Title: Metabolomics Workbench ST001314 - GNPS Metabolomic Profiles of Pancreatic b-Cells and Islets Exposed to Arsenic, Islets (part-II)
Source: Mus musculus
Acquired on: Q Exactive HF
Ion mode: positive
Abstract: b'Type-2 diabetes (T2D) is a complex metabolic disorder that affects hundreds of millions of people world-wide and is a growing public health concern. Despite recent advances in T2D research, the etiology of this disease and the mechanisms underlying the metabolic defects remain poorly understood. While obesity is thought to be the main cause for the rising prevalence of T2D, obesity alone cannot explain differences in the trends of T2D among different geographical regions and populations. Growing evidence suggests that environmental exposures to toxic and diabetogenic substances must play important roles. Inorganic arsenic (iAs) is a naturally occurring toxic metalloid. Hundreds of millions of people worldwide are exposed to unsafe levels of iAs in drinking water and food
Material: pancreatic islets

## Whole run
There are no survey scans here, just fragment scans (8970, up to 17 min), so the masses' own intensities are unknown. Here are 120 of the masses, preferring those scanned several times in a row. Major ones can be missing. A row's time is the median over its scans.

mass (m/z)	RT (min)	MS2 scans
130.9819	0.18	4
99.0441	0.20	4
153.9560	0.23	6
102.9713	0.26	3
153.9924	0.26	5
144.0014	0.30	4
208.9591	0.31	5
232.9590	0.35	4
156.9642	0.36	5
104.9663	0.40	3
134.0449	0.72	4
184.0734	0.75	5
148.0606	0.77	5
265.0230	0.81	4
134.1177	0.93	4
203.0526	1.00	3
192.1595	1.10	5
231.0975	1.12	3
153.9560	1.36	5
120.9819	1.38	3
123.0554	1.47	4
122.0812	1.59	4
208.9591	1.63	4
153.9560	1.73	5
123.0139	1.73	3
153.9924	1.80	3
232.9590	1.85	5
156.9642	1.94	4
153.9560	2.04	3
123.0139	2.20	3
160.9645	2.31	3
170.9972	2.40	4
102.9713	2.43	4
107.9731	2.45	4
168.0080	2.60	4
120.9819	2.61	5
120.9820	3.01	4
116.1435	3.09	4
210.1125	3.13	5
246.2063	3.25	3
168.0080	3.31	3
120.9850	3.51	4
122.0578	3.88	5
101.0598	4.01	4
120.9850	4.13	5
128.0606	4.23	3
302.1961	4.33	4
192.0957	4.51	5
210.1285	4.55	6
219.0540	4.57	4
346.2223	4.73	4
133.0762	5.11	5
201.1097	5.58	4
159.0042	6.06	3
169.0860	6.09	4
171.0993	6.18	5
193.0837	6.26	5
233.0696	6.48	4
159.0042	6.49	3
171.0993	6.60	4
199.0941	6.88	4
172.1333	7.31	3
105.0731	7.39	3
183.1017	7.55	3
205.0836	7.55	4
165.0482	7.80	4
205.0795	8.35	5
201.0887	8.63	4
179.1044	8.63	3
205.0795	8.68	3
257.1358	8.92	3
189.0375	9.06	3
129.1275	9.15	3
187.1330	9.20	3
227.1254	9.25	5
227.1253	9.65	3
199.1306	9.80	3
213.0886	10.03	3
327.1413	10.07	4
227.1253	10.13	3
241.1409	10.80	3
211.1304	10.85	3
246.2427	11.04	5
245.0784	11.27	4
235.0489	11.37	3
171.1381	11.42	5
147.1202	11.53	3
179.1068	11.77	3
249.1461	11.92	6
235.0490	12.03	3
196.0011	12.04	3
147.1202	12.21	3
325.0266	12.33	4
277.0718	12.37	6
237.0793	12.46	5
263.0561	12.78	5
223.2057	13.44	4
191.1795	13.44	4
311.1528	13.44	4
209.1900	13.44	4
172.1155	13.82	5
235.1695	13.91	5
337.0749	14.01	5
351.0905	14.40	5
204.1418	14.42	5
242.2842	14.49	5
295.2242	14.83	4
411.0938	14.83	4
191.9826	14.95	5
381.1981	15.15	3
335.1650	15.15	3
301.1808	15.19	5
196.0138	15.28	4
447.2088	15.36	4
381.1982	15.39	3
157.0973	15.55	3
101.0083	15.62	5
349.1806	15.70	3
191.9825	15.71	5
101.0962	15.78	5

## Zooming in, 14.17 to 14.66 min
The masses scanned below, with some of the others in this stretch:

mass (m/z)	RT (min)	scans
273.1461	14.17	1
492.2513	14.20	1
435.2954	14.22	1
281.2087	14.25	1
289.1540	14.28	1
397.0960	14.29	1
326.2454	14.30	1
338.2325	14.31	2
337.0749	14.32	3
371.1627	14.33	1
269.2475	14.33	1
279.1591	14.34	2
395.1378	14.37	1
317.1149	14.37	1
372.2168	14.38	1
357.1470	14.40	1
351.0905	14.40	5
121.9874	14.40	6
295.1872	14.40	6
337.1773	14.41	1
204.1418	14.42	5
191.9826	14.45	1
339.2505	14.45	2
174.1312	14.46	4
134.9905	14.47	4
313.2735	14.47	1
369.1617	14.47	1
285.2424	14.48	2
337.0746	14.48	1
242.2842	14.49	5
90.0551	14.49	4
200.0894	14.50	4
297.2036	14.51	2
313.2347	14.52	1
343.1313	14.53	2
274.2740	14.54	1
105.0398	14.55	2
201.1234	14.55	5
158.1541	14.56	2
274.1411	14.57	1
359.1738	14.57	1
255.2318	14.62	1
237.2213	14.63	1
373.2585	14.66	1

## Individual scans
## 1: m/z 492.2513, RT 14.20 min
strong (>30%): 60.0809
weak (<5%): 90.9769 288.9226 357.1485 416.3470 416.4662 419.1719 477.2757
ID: Formula candidates: C26H39NO6P+, score 0.24.

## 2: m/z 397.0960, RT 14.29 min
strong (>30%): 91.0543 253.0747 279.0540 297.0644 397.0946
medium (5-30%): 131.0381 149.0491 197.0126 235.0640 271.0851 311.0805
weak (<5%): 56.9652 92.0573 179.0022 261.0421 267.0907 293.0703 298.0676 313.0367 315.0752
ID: Formula candidates: C19H17N4O4S+, score 0.14.

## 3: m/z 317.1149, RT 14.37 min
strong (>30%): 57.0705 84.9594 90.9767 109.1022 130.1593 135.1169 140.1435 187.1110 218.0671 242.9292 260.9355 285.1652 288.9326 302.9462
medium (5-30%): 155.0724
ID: Ion formula probably C16H22KO4+. Another ion of the same compound would help confirm this.

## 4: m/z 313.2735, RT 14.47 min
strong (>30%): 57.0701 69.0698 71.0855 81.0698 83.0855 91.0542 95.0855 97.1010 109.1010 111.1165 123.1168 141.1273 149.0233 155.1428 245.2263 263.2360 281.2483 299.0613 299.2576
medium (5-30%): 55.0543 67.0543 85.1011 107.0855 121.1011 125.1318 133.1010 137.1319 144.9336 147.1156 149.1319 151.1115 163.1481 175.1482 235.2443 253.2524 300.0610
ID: Ion C19H37O3+, likely [M+H]+ of C19H36O3; structure open.
Peaks:
299.2576: C18H35O3+
281.2483: C18H33O2+
263.2360: C18H31O+
253.2524: C17H33O+
245.2263: C18H29+
163.1481: C12H19+
155.1428: C10H19O+
151.1115: C10H15O+
149.1319: C11H17+
141.1273: C9H17O+
137.1319: C10H17+
133.1010: C10H13+
125.1318: C9H17+
123.1168: C9H15+
121.1011: C9H13+
111.1165: C8H15+
109.1010: C8H13+
107.0855: C8H11+
97.1010: C7H13+
95.0855: C7H11+
91.0542: C7H7+
85.1011: C6H13+
83.0855: C6H11+
81.0698: C6H9+
71.0855: C5H11+
69.0698: C5H9+
67.0543: C5H7+
57.0701: C4H9+
55.0543: C4H7+

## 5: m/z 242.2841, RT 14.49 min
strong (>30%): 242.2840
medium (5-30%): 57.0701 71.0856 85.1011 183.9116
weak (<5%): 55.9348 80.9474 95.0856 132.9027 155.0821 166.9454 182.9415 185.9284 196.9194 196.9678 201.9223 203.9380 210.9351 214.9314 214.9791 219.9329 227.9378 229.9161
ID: The ion is C16H36N+. Likely class: Organonitrogen compounds.
Peaks:
242.2840: C16H36N+ (precursor)
85.1011: C6H13+
71.0856: C5H11+
57.0701: C4H9+

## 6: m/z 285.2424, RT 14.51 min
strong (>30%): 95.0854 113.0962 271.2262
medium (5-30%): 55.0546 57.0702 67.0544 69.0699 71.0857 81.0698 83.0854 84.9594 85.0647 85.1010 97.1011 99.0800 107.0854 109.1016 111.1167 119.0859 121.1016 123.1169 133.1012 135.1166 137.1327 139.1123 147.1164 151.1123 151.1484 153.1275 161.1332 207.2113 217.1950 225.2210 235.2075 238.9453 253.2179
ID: Ion C17H33O3+, likely [M+H]+ of C17H32O3; structure open.
Ranked candidates for C17H32O3 [M+H]+:
10% methyl 12-oxohexadecanoate, CCCCC(=O)CCCCCCCCCCC(=O)OC
3% methyl 11-oxohexadecanoate, CCCCCC(=O)CCCCCCCCCC(=O)OC
87% not listed
Peaks:
271.2262: C16H31O3+
225.2210: C15H29O+
217.1950: C16H25+
207.2113: C15H27+
153.1275: C10H17O+
151.1484: C11H19+
151.1123: C10H15O+
147.1164: C11H15+
139.1123: C9H15O+
137.1327: C10H17+
135.1166: C10H15+
133.1012: C10H13+
123.1169: C9H15+
121.1016: C9H13+
119.0859: C9H11+
113.0962: C7H13O+
111.1167: C8H15+
109.1016: C8H13+
107.0854: C8H11+
99.0800: C6H11O+
97.1011: C7H13+
95.0854: C7H11+
85.1010: C6H13+
85.0647: C5H9O+
83.0854: C6H11+
81.0698: C6H9+
71.0857: C5H11+
69.0699: C5H9+
67.0544: C5H7+
57.0702: C4H9+
55.0546: C4H7+

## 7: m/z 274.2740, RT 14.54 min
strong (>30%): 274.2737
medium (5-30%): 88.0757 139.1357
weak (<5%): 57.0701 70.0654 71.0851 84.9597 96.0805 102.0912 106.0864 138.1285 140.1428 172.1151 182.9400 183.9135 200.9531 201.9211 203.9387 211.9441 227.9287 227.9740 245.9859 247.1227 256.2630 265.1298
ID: The ion is C16H36NO2+.
Peaks:
274.2737: C16H36NO2+ (precursor)
256.2630: C16H34NO+
71.0851: C5H11+
57.0701: C4H9+

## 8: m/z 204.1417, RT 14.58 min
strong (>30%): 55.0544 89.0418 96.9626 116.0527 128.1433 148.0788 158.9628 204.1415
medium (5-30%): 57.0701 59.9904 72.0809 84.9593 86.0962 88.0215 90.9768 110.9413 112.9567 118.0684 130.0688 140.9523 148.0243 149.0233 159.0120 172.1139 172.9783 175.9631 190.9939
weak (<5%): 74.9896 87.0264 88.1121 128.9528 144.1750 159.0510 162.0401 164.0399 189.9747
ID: Ion formula probably C10H22NOS+.
Ranked candidates for C10H21NOS [M+H]+:
38% O-methyl N,N-dibutylcarbamothioate, CCCCN(CCCC)C(=S)OC
6% Pebulate, CCCCN(CC)C(=O)SCCC
56% not listed
Peaks:
204.1415: C10H22NOS+ (precursor)
148.0788: C6H14NOS+
144.1750: C9H22N+
130.0688: C6H12NS+
128.1433: C8H18N+
118.0684: C5H12NS+
116.0527: C5H10NS+
89.0418: C4H9S+
88.1121: C5H14N+
88.0215: C3H6NS+
87.0264: C4H7S+
86.0962: C5H12N+
74.9896: C2H3OS+
72.0809: C4H10N+
59.9904: CH2NS+
57.0701: C4H9+
55.0544: C4H7+

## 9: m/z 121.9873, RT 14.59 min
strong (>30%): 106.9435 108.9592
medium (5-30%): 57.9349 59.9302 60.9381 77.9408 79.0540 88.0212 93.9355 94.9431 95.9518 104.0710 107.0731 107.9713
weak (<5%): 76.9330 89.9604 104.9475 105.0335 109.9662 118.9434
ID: Reads as inorganic or metal-containing ion.

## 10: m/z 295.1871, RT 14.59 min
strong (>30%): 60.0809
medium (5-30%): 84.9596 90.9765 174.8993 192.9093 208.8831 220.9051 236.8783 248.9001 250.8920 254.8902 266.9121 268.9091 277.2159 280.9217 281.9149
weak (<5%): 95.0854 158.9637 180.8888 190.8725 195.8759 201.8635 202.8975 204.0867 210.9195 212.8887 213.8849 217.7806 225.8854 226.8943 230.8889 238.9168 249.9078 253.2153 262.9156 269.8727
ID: Ion formula probably C12H27N2O6+. The call may need more than this one scan.
Ranked candidates for C12H23NO6 [M+NH4]+:
7% CCC(C)OC1OC(CO)C(O)C(O)C1NC(C)=O
7% CCCCOC1OC(CO)C(O)C(O)C1NC(C)=O
6% tert-Butyl 2-acetamido-2-deoxy-b-glucopyranoside, CC(=O)NC1C(OC(C)(C)C)OC(CO)C(O)C1O
80% not listed
Peaks:
60.0809: C3H10N+

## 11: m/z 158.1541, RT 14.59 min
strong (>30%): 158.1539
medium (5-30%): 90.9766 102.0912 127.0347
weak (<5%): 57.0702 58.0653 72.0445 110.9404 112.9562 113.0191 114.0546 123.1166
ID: Ion formula probably C9H20NO+.

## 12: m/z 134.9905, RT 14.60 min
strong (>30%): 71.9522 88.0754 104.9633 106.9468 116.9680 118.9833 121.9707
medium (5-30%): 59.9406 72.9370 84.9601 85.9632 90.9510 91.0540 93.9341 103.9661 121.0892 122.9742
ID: Reads as inorganic or metal-containing ion.

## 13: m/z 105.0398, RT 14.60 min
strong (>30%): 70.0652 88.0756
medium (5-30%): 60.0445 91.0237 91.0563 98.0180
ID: No annotation.

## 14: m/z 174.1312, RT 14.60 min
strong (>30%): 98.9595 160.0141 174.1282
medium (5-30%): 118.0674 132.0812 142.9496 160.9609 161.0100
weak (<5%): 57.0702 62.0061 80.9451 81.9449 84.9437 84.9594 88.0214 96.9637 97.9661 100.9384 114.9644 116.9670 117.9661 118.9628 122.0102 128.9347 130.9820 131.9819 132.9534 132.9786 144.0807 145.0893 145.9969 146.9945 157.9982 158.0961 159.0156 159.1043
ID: Mass differences fit C4H8 to 118.0674.

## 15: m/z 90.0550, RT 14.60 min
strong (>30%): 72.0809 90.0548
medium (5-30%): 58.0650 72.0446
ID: The ion is C3H8NO2+.

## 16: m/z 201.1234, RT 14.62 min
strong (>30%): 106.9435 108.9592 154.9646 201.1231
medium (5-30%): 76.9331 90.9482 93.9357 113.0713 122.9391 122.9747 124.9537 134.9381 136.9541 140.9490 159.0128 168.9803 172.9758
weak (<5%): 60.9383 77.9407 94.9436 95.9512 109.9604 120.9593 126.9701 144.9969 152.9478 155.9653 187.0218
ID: Reads as inorganic or metal-containing ion.

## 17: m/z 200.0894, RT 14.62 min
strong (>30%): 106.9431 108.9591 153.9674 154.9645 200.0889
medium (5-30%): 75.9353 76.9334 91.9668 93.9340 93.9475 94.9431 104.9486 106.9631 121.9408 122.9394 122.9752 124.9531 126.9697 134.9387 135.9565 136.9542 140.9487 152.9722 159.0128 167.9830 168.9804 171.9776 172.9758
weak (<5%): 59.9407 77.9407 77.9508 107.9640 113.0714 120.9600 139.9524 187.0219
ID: Reads as inorganic or metal-containing ion.

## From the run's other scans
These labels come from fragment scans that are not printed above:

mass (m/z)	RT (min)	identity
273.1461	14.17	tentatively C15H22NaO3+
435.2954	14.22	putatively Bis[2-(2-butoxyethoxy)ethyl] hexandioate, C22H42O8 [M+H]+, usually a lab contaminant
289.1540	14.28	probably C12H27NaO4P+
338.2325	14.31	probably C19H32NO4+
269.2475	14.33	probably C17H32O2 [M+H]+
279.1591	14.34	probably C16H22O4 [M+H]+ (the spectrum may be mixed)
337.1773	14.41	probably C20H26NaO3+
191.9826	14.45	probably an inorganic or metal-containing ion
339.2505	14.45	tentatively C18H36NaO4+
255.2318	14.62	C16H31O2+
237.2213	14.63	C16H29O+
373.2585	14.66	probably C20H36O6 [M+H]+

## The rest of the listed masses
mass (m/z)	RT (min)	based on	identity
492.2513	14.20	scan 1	no label
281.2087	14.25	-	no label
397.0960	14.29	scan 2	no label
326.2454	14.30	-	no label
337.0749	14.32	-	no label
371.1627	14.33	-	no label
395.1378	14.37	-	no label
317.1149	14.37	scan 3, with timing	probably [M+K]+ of the molecule that gives 279.1591 (C16H22O4)
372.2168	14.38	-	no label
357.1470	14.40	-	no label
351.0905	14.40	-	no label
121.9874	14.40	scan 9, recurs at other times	probably an inorganic or metal-containing ion (perhaps background, or a peak's tail)
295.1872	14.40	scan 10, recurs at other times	tentatively C12H27N2O6+ (perhaps background, or a peak's tail)
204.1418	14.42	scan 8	tentatively C10H22NOS+
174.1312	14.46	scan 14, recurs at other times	no label (perhaps background, or a peak's tail)
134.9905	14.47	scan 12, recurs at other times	probably an inorganic or metal-containing ion (perhaps background, or a peak's tail)
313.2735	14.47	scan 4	probably C19H36O3 [M+H]+
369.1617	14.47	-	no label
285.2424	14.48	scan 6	probably C17H32O3 [M+H]+
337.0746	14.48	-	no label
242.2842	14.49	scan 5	C16H36N+
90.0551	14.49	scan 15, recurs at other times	probably C3H8NO2+ (perhaps background, or a peak's tail)
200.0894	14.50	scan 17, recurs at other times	probably an inorganic or metal-containing ion (perhaps background, or a peak's tail)
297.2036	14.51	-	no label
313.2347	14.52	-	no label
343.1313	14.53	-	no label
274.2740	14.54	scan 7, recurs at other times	C16H36NO2+ (perhaps background, or a peak's tail)
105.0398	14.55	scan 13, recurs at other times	no label (perhaps background, or a peak's tail)
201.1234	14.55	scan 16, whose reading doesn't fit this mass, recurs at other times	no label (perhaps background, or a peak's tail)
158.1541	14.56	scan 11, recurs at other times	tentatively C9H20NO+ (perhaps background, or a peak's tail)
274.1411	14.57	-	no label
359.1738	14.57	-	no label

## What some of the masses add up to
- At 14.34 min, 2 masses probably come from one molecule, C16H22O4: 279.1591 [M+H]+ and 317.1149 [M+K]+.